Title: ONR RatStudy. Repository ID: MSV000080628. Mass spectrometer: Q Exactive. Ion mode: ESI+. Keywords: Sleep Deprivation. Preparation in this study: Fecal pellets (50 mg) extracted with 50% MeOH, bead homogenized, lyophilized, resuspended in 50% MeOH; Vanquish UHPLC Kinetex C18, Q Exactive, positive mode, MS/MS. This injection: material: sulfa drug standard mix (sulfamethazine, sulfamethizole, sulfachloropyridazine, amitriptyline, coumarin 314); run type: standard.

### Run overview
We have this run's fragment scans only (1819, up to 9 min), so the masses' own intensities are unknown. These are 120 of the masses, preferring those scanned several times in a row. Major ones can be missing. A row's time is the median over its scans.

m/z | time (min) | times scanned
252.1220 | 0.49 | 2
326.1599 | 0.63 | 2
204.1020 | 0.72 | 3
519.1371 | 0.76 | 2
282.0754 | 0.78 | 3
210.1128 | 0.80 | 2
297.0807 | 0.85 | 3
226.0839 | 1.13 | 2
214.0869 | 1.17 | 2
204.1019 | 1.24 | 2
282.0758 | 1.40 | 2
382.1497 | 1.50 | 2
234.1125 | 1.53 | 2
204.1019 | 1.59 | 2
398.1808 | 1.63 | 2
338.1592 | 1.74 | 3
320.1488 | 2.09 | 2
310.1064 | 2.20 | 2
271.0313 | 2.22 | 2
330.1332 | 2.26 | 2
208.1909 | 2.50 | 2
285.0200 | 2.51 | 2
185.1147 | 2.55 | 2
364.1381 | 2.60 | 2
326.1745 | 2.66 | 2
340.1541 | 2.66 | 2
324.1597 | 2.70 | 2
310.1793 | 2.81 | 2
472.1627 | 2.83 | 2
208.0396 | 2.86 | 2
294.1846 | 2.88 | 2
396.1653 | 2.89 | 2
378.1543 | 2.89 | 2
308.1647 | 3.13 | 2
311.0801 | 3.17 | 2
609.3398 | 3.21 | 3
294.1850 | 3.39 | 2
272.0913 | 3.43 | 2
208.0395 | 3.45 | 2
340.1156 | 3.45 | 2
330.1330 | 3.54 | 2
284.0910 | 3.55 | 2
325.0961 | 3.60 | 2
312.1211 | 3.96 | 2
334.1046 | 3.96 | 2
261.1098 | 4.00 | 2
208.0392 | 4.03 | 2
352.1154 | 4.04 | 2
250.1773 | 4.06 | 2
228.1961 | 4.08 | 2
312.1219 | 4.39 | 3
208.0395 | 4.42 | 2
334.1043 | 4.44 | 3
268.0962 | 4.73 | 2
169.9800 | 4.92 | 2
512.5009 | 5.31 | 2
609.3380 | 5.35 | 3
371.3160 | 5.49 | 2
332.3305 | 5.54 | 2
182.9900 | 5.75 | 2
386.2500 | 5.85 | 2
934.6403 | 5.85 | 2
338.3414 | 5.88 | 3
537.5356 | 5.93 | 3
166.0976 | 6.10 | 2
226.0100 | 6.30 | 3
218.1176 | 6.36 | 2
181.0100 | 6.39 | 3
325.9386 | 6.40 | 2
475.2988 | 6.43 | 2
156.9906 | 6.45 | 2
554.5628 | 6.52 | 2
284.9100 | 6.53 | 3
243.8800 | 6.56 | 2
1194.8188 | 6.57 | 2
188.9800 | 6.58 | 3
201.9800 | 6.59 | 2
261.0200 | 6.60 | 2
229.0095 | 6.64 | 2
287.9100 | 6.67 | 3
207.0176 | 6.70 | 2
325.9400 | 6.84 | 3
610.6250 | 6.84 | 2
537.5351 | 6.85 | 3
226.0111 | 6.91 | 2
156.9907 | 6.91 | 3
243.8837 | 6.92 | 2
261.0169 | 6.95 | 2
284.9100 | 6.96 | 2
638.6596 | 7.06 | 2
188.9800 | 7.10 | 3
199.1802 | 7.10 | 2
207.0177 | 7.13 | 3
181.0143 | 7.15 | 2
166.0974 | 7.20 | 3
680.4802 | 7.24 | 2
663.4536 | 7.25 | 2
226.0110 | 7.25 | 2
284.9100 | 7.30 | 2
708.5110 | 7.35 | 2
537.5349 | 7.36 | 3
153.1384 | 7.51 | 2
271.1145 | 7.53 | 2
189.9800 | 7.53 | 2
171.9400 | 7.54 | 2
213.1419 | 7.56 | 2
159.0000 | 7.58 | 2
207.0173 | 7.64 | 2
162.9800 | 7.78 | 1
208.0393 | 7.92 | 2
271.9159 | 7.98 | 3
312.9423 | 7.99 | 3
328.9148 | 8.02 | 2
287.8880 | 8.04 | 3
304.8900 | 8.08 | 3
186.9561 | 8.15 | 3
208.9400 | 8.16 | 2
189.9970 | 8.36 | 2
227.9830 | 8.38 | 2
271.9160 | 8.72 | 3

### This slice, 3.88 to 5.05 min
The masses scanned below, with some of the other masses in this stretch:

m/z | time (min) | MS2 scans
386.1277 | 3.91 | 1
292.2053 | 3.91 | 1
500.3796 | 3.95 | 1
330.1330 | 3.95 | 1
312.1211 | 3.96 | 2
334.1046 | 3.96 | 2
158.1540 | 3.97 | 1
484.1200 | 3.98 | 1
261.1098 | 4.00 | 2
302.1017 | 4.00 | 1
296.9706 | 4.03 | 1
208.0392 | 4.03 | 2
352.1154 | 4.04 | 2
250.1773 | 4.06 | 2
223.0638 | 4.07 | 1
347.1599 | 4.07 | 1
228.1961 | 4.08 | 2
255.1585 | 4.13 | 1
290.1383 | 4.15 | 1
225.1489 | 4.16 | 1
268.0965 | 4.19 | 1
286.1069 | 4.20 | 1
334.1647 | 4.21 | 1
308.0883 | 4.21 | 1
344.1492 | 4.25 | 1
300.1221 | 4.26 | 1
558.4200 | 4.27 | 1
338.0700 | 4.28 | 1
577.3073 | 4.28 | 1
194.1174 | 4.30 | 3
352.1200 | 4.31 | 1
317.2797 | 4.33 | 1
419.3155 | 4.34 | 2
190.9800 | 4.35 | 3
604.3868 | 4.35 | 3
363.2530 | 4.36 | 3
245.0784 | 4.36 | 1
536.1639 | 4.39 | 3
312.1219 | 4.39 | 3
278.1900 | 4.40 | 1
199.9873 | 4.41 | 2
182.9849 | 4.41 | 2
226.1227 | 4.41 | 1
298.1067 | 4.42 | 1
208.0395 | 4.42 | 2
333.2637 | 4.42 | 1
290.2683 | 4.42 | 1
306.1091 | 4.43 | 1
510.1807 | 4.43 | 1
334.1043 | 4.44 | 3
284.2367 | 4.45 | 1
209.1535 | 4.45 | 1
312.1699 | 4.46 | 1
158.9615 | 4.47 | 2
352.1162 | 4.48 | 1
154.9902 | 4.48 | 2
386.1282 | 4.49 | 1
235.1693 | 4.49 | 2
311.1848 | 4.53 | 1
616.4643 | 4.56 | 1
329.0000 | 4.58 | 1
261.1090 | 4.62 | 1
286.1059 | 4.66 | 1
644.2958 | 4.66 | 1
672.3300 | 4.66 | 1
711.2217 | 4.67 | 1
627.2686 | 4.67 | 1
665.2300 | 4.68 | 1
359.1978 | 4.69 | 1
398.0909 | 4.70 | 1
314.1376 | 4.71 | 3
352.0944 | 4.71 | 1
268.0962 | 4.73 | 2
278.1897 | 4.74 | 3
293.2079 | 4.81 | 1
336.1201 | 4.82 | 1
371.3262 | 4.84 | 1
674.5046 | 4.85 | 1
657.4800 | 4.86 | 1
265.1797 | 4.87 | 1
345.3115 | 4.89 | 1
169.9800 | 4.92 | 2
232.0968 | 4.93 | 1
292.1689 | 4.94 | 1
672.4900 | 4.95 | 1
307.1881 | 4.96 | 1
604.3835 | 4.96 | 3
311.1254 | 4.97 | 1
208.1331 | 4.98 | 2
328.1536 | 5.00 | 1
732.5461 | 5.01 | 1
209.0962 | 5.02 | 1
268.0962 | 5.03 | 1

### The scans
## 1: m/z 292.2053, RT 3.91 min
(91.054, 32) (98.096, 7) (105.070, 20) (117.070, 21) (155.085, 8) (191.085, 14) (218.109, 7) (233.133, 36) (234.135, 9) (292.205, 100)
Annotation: Ion C21H26N+, likely [M+H]+ of C21H25N; structure open. Class: Dibenzocycloheptenes.
Annotated peaks: 91.054 C7H7+ | 98.096 C6H12N+ | 105.070 C8H9+ | 117.070 C9H9+ | 155.085 C12H11+ | 191.085 C15H11+ | 233.133 C18H17+ (loss of C3H9N) | 292.205 precursor
Structure candidates, most likely first: CCN(C)CCC=C1c2ccccc2CCc2ccccc21 as [M+H]+: 0.44 | CC(C)NCCC=C1c2ccccc2CCc2ccccc21 as [M+H]+: 0.17 | C[N+](C)(C)CCC=C1c2ccccc2CCc2ccccc21 as [M]+: 0.06 | none of these: 0.33

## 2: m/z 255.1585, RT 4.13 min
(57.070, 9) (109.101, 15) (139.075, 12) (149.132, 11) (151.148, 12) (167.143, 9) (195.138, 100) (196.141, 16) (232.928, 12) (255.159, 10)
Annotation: Ion formula C14H23O4+; adduct and structure open.
Annotated peaks: 57.070 C4H9+ | 109.101 C8H13+ | 139.075 C8H11O2+ | 149.132 C11H17+ | 151.148 C11H19+ | 167.143 C11H19O+ (loss of C3H4O3) | 195.138 C12H19O2+ (loss of C2H4O2) | 255.159 precursor

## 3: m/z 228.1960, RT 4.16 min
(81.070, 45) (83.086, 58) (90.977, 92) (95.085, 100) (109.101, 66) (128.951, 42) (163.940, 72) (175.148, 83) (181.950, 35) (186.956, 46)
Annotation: Ion formula C13H26NO2+; adduct and structure open.
Annotated peaks: 81.070 C6H9+ | 83.086 C6H11+ | 95.085 C7H11+ | 109.101 C8H13+ | 175.148 C13H19+ (loss of 2 H2O + NH3)

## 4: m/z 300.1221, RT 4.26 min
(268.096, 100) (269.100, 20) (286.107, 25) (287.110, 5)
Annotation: Ion C17H18NO4+, likely [M+H]+ of C17H17NO4; structure open. Class: Coumarins and derivatives.
Annotated peaks: 268.096 C16H14NO3+ (loss of CH4O) | 286.107 C16H16NO4+ (loss of CH2)
Structure candidates for C17H17NO4 [M+H]+, most likely first: COC(=O)c1cc2cc3c4c(c2oc1=O)CCCN4CCC3 (in silico): 0.20 | none of these: 0.80

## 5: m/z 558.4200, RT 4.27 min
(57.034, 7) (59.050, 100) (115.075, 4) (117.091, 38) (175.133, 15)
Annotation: Best structure, with high confidence: PPG (9), CC(O)COC(C)COC(C)COC(C)COC(C)COC(C)COC(C)COC(C)COC(C)CO (C27H56O10, [M+NH4]+). Class: Organooxygen compounds.
Annotated peaks: 57.034 C3H5O+ | 59.050 C3H7O+ | 117.091 C6H13O2+ | 175.133 C9H19O3+
Structure candidates for C27H56O10 [M+NH4]+, most likely first: PPG (9), CC(O)COC(C)COC(C)COC(C)COC(C)COC(C)COC(C)COC(C)COC(C)CO: 0.97 | none of these: 0.03

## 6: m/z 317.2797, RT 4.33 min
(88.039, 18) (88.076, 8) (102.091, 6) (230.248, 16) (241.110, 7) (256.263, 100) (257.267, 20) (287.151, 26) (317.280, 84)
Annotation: Ion formula C17H37N2O3+; adduct and structure open.
Annotated peaks: 88.039 C3H6NO2+ | 88.076 C4H10NO+ | 102.091 C5H12NO+ | 230.248 C14H32NO+ (loss of C3H5NO2) | 256.263 C16H34NO+ (loss of CH3NO2) | 317.280 precursor
Structure candidates for C17H36N2O3 [M+H]+, most likely first: CCCCCCCCCCCCN(CCO)CCOC(N)=O (in silico): 0.11 | none of these: 0.89

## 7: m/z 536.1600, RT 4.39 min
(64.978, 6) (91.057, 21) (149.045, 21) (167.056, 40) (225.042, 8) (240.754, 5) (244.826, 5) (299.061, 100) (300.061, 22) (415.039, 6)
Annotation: Reads as siloxane background ion.

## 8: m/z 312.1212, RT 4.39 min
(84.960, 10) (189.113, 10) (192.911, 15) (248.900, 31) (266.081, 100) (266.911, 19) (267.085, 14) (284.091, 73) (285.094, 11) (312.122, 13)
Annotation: Ion formula probably C18H18NO4+. This scan alone may not settle the call.
Annotated peaks: 266.081 C16H12NO3+ (loss of C2H6O) | 284.091 C16H14NO4+ (loss of C2H4) | 312.122 precursor

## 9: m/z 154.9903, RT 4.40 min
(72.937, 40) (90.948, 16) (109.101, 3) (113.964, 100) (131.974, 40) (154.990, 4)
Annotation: Reads as inorganic or metal-containing ion.

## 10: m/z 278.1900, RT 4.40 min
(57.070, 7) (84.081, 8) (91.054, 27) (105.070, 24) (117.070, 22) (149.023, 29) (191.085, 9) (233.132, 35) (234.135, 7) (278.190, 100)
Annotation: Ion formula C20H24N+; adduct and structure open. Class: Dibenzocycloheptenes.
Annotated peaks: 57.070 C4H9+ | 84.081 C5H10N+ | 91.054 C7H7+ | 105.070 C8H9+ | 117.070 C9H9+ | 191.085 C15H11+ (loss of C5H13N) | 233.132 C18H17+ (loss of C2H7N) | 278.190 precursor

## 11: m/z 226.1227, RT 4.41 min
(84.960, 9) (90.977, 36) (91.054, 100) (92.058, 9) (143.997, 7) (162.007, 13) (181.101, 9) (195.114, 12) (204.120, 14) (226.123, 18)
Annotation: Ion formula C15H16NO+; adduct and structure open.
Annotated peaks: 91.054 C7H7+ | 181.101 C14H13+ (loss of CH3NO) | 226.123 precursor

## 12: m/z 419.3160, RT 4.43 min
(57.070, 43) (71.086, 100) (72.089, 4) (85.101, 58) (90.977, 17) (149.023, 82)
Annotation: Ion C26H43O4+, likely [M+H]+ of C26H42O4; structure open. Class: Benzene and substituted derivatives.
Annotated peaks: 57.070 C4H9+ | 71.086 C5H11+ | 85.101 C6H13+ | 149.023 C8H5O3+

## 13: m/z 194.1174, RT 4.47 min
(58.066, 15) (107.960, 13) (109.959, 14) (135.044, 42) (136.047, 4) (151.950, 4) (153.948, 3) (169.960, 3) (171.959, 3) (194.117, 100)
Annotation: Ion C11H16NO2+, likely [M+H]+ of C11H15NO2; structure open. Class: Benzene and substituted derivatives.
Annotated peaks: 58.066 C3H8N+ | 135.044 C8H7O2+ (loss of C3H9N) | 194.117 precursor

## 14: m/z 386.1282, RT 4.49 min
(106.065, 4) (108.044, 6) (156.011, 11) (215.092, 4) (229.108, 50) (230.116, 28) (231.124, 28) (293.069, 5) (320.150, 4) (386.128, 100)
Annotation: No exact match. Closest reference: Sulfapyrazole, Cc1cc(NS(=O)(=O)c2ccc(N)cc2)n(-c2ccccc2)n1 ([M+H]+ 329.1067), shifted by +57.0215 (+C2H3NO). 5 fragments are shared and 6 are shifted. Likely C18H19N5O3S, observed as [M+H]+. Treat the relationship as a lead only.
Annotated peaks: 106.065 C7H8N+ | 108.044 C6H6NO+ | 156.011 C6H6NO2S+ | 215.092 C11H11N4O+ | 229.108 C12H13N4O+ | 231.124 C12H15N4O+ | 293.069 C12H13N4O3S+ (loss of C6H7N) | 386.128 precursor

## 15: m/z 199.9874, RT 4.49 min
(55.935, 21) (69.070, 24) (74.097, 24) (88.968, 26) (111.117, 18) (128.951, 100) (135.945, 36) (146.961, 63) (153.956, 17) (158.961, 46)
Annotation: Reads as inorganic or metal-containing ion.

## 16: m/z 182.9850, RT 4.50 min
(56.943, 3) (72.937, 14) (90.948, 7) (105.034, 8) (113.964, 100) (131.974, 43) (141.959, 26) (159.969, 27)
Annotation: Reads as inorganic or metal-containing ion.

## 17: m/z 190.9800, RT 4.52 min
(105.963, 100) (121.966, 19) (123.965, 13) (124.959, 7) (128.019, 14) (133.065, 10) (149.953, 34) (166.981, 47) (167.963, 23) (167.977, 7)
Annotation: Reads as inorganic or metal-containing ion.

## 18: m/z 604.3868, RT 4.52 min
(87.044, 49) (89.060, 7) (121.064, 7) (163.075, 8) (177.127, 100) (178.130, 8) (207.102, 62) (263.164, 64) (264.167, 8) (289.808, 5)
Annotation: [M+NH4]+ of C34H50O8, probably Cc1cc(CCC(=O)OCCOCCOCCOC(=O)CCc2cc(C)c(O)c(C(C)(C)C)c2)cc(C(C)(C)C)c1O. Class: Benzene and substituted derivatives.
Annotated peaks: 87.044 C4H7O2+ | 121.064 C8H9O+ | 163.075 C10H11O2+ | 177.127 C12H17O+ from *Cc1cc(C)c(O)c(C(C)(C)C)c1 | 207.102 C12H15O3+ | 263.164 C16H23O3+ from *CCOC(=O)CCc1cc(C)c(O)c(C(C)(C)C)c1
Structure candidates for C34H50O8 [M+NH4]+, most likely first: Cc1cc(CCC(=O)OCCOCCOCCOC(=O)CCc2cc(C)c(O)c(C(C)(C)C)c2)cc(C(C)(C)C)c1O: 0.85 | none of these: 0.15

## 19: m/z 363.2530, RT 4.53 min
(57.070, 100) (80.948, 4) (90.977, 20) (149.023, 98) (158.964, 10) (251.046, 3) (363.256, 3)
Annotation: [M+H]+ of C22H34O4; a weak lead is Diheptyl phthalate, CCCCCCCOC(=O)c1ccccc1C(=O)OCCCCCCC or something close to it. Class: Benzene and substituted derivatives.
Annotated peaks: 57.070 C4H9+ | 149.023 C8H5O3+ | 363.256 precursor

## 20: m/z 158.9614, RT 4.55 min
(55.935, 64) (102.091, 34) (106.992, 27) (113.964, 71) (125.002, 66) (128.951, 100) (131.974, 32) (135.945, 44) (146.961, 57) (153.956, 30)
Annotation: Reads as salt cluster ion.

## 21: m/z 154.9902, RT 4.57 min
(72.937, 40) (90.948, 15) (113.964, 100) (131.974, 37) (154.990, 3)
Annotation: Reads as inorganic or metal-containing ion.

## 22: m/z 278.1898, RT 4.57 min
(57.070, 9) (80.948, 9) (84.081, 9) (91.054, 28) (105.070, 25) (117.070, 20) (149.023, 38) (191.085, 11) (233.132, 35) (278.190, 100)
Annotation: Ion formula C20H24N+; adduct and structure open. Class: Dibenzocycloheptenes.
Annotated peaks: 57.070 C4H9+ | 84.081 C5H10N+ | 91.054 C7H7+ | 105.070 C8H9+ | 117.070 C9H9+ | 191.085 C15H11+ (loss of C5H13N) | 233.132 C18H17+ (loss of C2H7N) | 278.190 precursor

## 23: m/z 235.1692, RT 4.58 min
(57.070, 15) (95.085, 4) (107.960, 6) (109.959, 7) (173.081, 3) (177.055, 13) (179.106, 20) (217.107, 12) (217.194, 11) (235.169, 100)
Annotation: Ion C15H23O2+, likely [M+H]+ of C15H22O2; structure open.

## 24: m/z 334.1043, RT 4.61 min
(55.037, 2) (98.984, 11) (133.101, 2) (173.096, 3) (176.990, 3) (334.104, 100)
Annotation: Ion formula probably C18H17NNaO4+.
Annotated peaks: 133.101 C10H13+ | 173.096 C12H13O+ | 334.104 precursor

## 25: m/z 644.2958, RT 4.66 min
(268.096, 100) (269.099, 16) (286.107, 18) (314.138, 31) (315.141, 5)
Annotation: Tentatively Coumarin 314, CCOC(=O)c1cc2cc3c4c(c2oc1=O)CCCN4CCC3 (C18H19NO4, [2M+NH4]+). This ion alone may not settle the call.
Annotated peaks: 268.096 C16H14NO3+ | 286.107 C16H16NO4+ | 314.138 C18H20NO4+

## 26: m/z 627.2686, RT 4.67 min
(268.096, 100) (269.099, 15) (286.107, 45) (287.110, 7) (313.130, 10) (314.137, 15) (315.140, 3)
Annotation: Comes out with scan 25, and together they fit one molecule, C18H19NO4, as [2M+NH4]+ there and [2M+H]+ here. The ion is then C36H39N2O8+.
Annotated peaks: 268.096 C16H14NO3+ | 286.107 C16H16NO4+ | 313.130 C15H21O7+ | 314.137 C18H20NO4+

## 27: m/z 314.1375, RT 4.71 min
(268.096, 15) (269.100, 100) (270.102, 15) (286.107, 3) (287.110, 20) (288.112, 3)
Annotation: Ion formula probably C18H20NO4+. Some main peaks are unassigned, so the spectrum may be mixed.

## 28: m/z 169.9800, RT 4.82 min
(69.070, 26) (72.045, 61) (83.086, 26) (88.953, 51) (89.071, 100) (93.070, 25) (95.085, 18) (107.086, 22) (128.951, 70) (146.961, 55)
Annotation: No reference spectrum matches. No formula scored well.

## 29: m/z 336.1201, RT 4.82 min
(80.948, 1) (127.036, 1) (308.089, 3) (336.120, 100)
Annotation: [M+Na]+ of C18H19NO4, probably Coumarin 314, CCOC(=O)c1cc2cc3c4c(c2oc1=O)CCCN4CCC3. Class: Coumarins and derivatives. This ion alone may not settle the call.
Annotated peaks: 127.036 C4H8NaO3+ | 308.089 C16H15NNaO4+ (loss of C2H4) | 336.120 precursor

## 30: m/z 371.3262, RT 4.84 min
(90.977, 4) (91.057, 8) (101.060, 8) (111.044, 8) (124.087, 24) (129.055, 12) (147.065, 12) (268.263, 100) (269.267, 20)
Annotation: Ion formula C21H43N2O3+; adduct and structure open.
Annotated peaks: 101.060 C5H9O2+ | 111.044 C6H7O2+ | 129.055 C6H9O3+ | 268.263 C17H34NO+

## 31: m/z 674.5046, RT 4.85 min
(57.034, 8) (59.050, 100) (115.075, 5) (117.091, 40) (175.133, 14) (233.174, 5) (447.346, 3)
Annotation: Best structure, with high confidence: PPG (11), CC(O)COC(C)COC(C)COC(C)COC(C)COC(C)COC(C)COC(C)COC(C)COC(C)COC(C)CO (C33H68O12, [M+NH4]+). Class: Organooxygen compounds.
Annotated peaks: 57.034 C3H5O+ | 59.050 C3H7O+ | 115.075 C6H11O2+ | 117.091 C6H13O2+ | 175.133 C9H19O3+ | 233.174 C12H25O4+
Structure candidates for C33H68O12 [M+NH4]+, most likely first: PPG (11), CC(O)COC(C)COC(C)COC(C)COC(C)COC(C)COC(C)COC(C)COC(C)COC(C)COC(C)CO: 0.94 | none of these: 0.06

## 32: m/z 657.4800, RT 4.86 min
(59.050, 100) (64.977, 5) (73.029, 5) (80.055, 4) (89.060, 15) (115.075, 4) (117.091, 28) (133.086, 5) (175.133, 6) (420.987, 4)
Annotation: Elutes with scan 31, and the two masses fit one molecule, C33H68O12, as [M+NH4]+ there and [M+H]+ here. [M+H]+ of C33H68O12, probably PPG (11), CC(O)COC(C)COC(C)COC(C)COC(C)COC(C)COC(C)COC(C)COC(C)COC(C)COC(C)CO. Class: Organooxygen compounds.
Annotated peaks: 59.050 C3H7O+ | 73.029 C3H5O2+ | 89.060 C4H9O2+ from *COC(C)CO | 117.091 C6H13O2+ | 133.086 C6H13O3+ | 175.133 C9H19O3+
Structure candidates for C33H68O12 [M+H]+, most likely first: PPG (11), CC(O)COC(C)COC(C)COC(C)COC(C)COC(C)COC(C)COC(C)COC(C)COC(C)COC(C)CO: 0.90 | none of these: 0.10

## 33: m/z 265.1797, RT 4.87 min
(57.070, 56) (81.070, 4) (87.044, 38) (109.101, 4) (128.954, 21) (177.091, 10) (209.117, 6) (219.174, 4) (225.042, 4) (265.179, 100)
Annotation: Ion C16H25O3+, likely [M+H]+ of C16H24O3; structure open.
Annotated peaks: 57.070 C4H9+ | 81.070 C6H9+ | 87.044 C4H7O2+ | 109.101 C8H13+ | 177.091 C11H13O2+ (loss of C5H12O) | 209.117 C12H17O3+ (loss of C4H8) | 219.174 C15H23O+ (loss of CH2O2) | 265.179 precursor

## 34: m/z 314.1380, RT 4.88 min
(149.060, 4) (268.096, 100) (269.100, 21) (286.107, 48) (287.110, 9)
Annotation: Best structure, with high confidence: Coumarin 314, CCOC(=O)c1cc2cc3c4c(c2oc1=O)CCCN4CCC3 (C18H19NO4, [M+H]+). Class: Coumarins and derivatives.
Annotated peaks: 149.060 C9H9O2+ | 268.096 C16H14NO3+ (loss of C2H6O) | 286.107 C16H16NO4+ (loss of C2H4)
Structure candidates for C18H19NO4 [M+H]+, most likely first: Coumarin 314, CCOC(=O)c1cc2cc3c4c(c2oc1=O)CCCN4CCC3: 0.95 | none of these: 0.05

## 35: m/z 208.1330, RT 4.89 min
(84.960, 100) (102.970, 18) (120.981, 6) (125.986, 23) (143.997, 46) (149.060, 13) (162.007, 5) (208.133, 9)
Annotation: Ion formula probably C12H18NO2+. Some main peaks are unassigned, so the spectrum may be mixed.

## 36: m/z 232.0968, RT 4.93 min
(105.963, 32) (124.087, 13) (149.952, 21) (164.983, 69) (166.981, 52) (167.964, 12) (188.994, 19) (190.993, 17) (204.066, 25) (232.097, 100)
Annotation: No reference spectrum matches. No formula scored well. Losses from the precursor: C2H4 to 204.066.

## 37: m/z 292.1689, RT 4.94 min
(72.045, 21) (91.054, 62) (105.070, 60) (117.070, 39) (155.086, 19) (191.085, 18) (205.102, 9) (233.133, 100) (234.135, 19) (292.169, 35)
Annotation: Ion C20H22NO+, likely [M+H]+ of C20H21NO; structure open. Class: Dibenzocycloheptenes.
Annotated peaks: 72.045 C3H6NO+ | 91.054 C7H7+ | 105.070 C8H9+ | 117.070 C9H9+ | 155.086 C12H11+ | 191.085 C15H11+ | 205.102 C16H13+ (loss of C4H9NO) | 233.133 C18H17+ (loss of C2H5NO) | 292.169 precursor

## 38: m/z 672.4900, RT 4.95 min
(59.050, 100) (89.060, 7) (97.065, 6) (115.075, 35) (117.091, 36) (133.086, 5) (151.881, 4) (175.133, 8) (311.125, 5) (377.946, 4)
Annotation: Ion C33H70NO12+, likely [M+NH4]+ of C33H66O12; structure open. Class: Organooxygen compounds.
Annotated peaks: 59.050 C3H7O+ | 89.060 C4H9O2+ | 97.065 C6H9O+ | 115.075 C6H11O2+ | 117.091 C6H13O2+ | 133.086 C6H13O3+ | 175.133 C9H19O3+
Structure candidates for C33H66O12 [M+NH4]+, most likely first: CC(O)COC(C)COC(C)COC(C)COC(C)COC(C)COC(C)COC(C)COC(C)COC(C)COCC1CO1 (in silico): 0.08 | CC(CO)OCC(C)OCC(C)OCC(C)OCC(C)OCC(C)OCC(C)OCC(C)OCC(C)OCC(C)OCC1CO1 (in silico): 0.03 | none of these: 0.89

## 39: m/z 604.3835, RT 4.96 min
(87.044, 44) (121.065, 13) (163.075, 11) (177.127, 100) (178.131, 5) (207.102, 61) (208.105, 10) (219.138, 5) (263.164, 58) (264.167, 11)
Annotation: [M+NH4]+ of C34H50O8, probably Cc1cc(CCC(=O)OCCOCCOCCOC(=O)CCc2cc(C)c(O)c(C(C)(C)C)c2)cc(C(C)(C)C)c1O. Class: Benzene and substituted derivatives.
Annotated peaks: 87.044 C4H7O2+ | 121.065 C8H9O+ | 163.075 C10H11O2+ | 177.127 C12H17O+ from *Cc1cc(C)c(O)c(C(C)(C)C)c1 | 207.102 C12H15O3+ | 219.138 C14H19O2+ from *C(=O)CCc1cc(C)c(O)c(C(C)(C)C)c1 | 263.164 C16H23O3+ from *CCOC(=O)CCc1cc(C)c(O)c(C(C)(C)C)c1
Structure candidates for C34H50O8 [M+NH4]+, most likely first: Cc1cc(CCC(=O)OCCOCCOCCOC(=O)CCc2cc(C)c(O)c(C(C)(C)C)c2)cc(C(C)(C)C)c1O: 0.85 | none of these: 0.15

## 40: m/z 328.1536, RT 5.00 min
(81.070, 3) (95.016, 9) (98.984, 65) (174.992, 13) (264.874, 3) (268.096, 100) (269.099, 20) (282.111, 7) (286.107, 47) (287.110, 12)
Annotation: Ion C19H22NO4+, likely [M+H]+ of C19H21NO4; structure open.
Annotated peaks: 268.096 C16H14NO3+ (loss of C3H8O) | 282.111 C17H16NO3+ (loss of C2H6O) | 286.107 C16H16NO4+ (loss of C3H6)
Structure candidates for C19H21NO4 [M+H]+, most likely first: CC(C)OC(=O)c1cc2cc3c4c(c2oc1=O)CCCN4CCC3: 0.46 | CCCOC(=O)c1cc2cc3c4c(c2oc1=O)CCCN4CCC3 (in silico): 0.03 | none of these: 0.51

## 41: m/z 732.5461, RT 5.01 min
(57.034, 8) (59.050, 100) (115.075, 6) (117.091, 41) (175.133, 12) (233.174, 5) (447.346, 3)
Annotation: Best structure, with high confidence: PPG (12), CC(O)COC(C)COC(C)COC(C)COC(C)COC(C)COC(C)COC(C)COC(C)COC(C)COC(C)COC(C)CO (C36H74O13, [M+NH4]+). Class: Organooxygen compounds.
Annotated peaks: 57.034 C3H5O+ | 59.050 C3H7O+ | 115.075 C6H11O2+ | 117.091 C6H13O2+ | 175.133 C9H19O3+ | 233.174 C12H25O4+
Structure candidates for C36H74O13 [M+NH4]+, most likely first: PPG (12), CC(O)COC(C)COC(C)COC(C)COC(C)COC(C)COC(C)COC(C)COC(C)COC(C)COC(C)COC(C)CO: 0.95 | none of these: 0.05

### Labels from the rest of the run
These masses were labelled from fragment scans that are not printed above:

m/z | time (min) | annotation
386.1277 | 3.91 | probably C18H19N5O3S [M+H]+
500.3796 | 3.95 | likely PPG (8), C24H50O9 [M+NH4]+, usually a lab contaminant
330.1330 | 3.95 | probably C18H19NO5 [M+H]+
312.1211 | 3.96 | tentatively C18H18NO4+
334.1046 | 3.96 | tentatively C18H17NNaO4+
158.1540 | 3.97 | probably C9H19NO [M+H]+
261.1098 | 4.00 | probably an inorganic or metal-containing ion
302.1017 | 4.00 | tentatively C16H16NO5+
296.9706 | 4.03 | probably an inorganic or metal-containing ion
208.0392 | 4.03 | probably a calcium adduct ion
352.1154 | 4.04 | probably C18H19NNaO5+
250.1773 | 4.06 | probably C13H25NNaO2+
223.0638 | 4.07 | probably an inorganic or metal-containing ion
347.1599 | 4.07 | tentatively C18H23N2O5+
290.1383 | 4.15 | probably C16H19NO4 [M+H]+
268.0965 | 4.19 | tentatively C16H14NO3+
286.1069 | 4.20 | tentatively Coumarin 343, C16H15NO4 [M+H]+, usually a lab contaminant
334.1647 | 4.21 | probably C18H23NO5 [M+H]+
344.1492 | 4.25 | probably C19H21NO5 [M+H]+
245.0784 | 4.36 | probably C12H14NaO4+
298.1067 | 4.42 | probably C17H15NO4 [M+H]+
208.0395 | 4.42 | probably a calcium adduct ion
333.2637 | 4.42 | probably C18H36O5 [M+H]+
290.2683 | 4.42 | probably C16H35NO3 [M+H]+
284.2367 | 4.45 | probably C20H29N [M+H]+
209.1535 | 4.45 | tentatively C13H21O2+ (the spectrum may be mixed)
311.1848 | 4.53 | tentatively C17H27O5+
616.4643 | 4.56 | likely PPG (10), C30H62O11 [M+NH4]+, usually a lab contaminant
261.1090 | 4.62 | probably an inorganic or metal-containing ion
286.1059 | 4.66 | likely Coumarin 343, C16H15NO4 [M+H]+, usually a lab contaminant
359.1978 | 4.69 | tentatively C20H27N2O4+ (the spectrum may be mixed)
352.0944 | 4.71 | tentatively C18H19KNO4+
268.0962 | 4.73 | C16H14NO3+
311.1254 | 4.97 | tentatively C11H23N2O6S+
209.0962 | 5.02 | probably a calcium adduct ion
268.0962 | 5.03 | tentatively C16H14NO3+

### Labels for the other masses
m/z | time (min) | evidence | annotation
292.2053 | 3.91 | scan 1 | probably C21H25N [M+H]+
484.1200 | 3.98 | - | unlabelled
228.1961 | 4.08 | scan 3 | C13H26NO2+
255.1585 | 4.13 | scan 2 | C14H23O4+
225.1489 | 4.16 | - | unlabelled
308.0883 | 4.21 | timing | probably [M+Na]+ of the molecule that gives 286.1069 (tentatively Coumarin 343), usually a lab contaminant
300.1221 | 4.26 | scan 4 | probably C17H17NO4 [M+H]+
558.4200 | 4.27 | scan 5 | PPG (9), C27H56O10 [M+NH4]+, usually a lab contaminant
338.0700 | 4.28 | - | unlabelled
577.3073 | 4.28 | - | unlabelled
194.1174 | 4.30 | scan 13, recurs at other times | probably C11H15NO2 [M+H]+ (perhaps background, or a peak's tail)
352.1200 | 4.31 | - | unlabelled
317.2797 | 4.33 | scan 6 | C17H37N2O3+
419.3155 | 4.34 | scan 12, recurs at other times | probably C26H42O4 [M+H]+ (perhaps background, or a peak's tail)
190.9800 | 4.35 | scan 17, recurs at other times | probably an inorganic or metal-containing ion (perhaps background, or a peak's tail)
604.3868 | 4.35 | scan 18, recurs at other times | likely Cc1cc(CCC(=O)OCCOCCOCCOC(=O)CCc2cc(C)c(O)c(C(C)(C)C)c2)cc(C(C)(C)C)c1O, C34H50O8 [M+NH4]+, usually a lab contaminant (perhaps background, or a peak's tail)
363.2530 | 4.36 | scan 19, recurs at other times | tentatively Diheptyl phthalate or an isomer, C22H34O4 [M+H]+, usually a lab contaminant (perhaps background, or a peak's tail)
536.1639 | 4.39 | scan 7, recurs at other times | probably a siloxane background ion (perhaps background, or a peak's tail)
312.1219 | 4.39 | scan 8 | tentatively C18H18NO4+
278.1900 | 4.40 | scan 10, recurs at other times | C20H24N+ (perhaps background, or a peak's tail)
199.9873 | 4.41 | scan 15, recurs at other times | probably an inorganic or metal-containing ion (perhaps background, or a peak's tail)
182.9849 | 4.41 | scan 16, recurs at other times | probably an inorganic or metal-containing ion (perhaps background, or a peak's tail)
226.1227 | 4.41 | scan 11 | C15H16NO+
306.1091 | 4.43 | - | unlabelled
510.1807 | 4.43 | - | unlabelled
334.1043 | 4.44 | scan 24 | tentatively C18H17NNaO4+
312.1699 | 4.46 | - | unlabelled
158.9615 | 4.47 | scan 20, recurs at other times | probably a salt cluster ion (perhaps background, or a peak's tail)
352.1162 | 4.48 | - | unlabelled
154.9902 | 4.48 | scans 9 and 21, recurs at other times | probably an inorganic or metal-containing ion (perhaps background, or a peak's tail)
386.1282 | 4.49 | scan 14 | probably C18H19N5O3S [M+H]+
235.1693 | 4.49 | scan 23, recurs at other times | probably C15H22O2 [M+H]+ (perhaps background, or a peak's tail)
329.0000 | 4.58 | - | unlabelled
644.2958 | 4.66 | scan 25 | tentatively Coumarin 314, C18H19NO4 [2M+NH4]+, usually a lab contaminant
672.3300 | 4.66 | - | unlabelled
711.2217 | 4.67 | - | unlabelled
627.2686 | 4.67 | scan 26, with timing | probably [2M+H]+ of the molecule that gives 644.2958 (tentatively Coumarin 314), usually a lab contaminant
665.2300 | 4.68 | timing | probably [2M+K]+ of the molecule that gives 644.2958 (tentatively Coumarin 314), usually a lab contaminant
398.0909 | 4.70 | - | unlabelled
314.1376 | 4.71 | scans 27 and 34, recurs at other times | Coumarin 314, C18H19NO4 [M+H]+, usually a lab contaminant (perhaps background, or a peak's tail)
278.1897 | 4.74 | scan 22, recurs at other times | C20H24N+ (perhaps background, or a peak's tail)
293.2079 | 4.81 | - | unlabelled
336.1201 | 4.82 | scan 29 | likely Coumarin 314, C18H19NO4 [M+Na]+, usually a lab contaminant
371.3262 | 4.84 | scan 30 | C21H43N2O3+
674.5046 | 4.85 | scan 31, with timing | probably [M+NH4]+ of the molecule that gives 657.4800 (likely PPG (11)), usually a lab contaminant
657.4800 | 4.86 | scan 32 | likely PPG (11), C33H68O12 [M+H]+, usually a lab contaminant
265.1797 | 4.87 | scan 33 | probably C16H24O3 [M+H]+
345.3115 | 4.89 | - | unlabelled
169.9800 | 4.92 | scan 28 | unlabelled
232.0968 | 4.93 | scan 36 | unlabelled
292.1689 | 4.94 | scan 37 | probably C20H21NO [M+H]+
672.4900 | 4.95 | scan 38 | probably C33H66O12 [M+NH4]+
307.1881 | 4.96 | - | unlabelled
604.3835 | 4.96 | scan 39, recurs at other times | likely Cc1cc(CCC(=O)OCCOCCOCCOC(=O)CCc2cc(C)c(O)c(C(C)(C)C)c2)cc(C(C)(C)C)c1O, C34H50O8 [M+NH4]+, usually a lab contaminant (perhaps background, or a peak's tail)
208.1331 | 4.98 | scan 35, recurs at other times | tentatively C12H18NO2+ (the spectrum may be mixed) (perhaps background, or a peak's tail)
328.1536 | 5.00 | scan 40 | probably C19H21NO4 [M+H]+
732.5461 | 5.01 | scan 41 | PPG (12), C36H74O13 [M+NH4]+, usually a lab contaminant

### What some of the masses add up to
- At 4.20 min, 2 masses probably come from one molecule, tentatively Coumarin 343 (C16H15NO4), usually a lab contaminant: 286.1069 [M+H]+ and 308.0883 [M+Na]+.
- At 4.66 min, 3 masses probably come from one molecule, tentatively Coumarin 314 (C18H19NO4), usually a lab contaminant: 644.2958 [2M+NH4]+, 627.2686 [2M+H]+ and 665.2300 [2M+K]+.
- At 4.86 min, 2 masses probably come from one molecule, likely PPG (11) (C33H68O12), usually a lab contaminant: 657.4800 [M+H]+ and 674.5046 [M+NH4]+.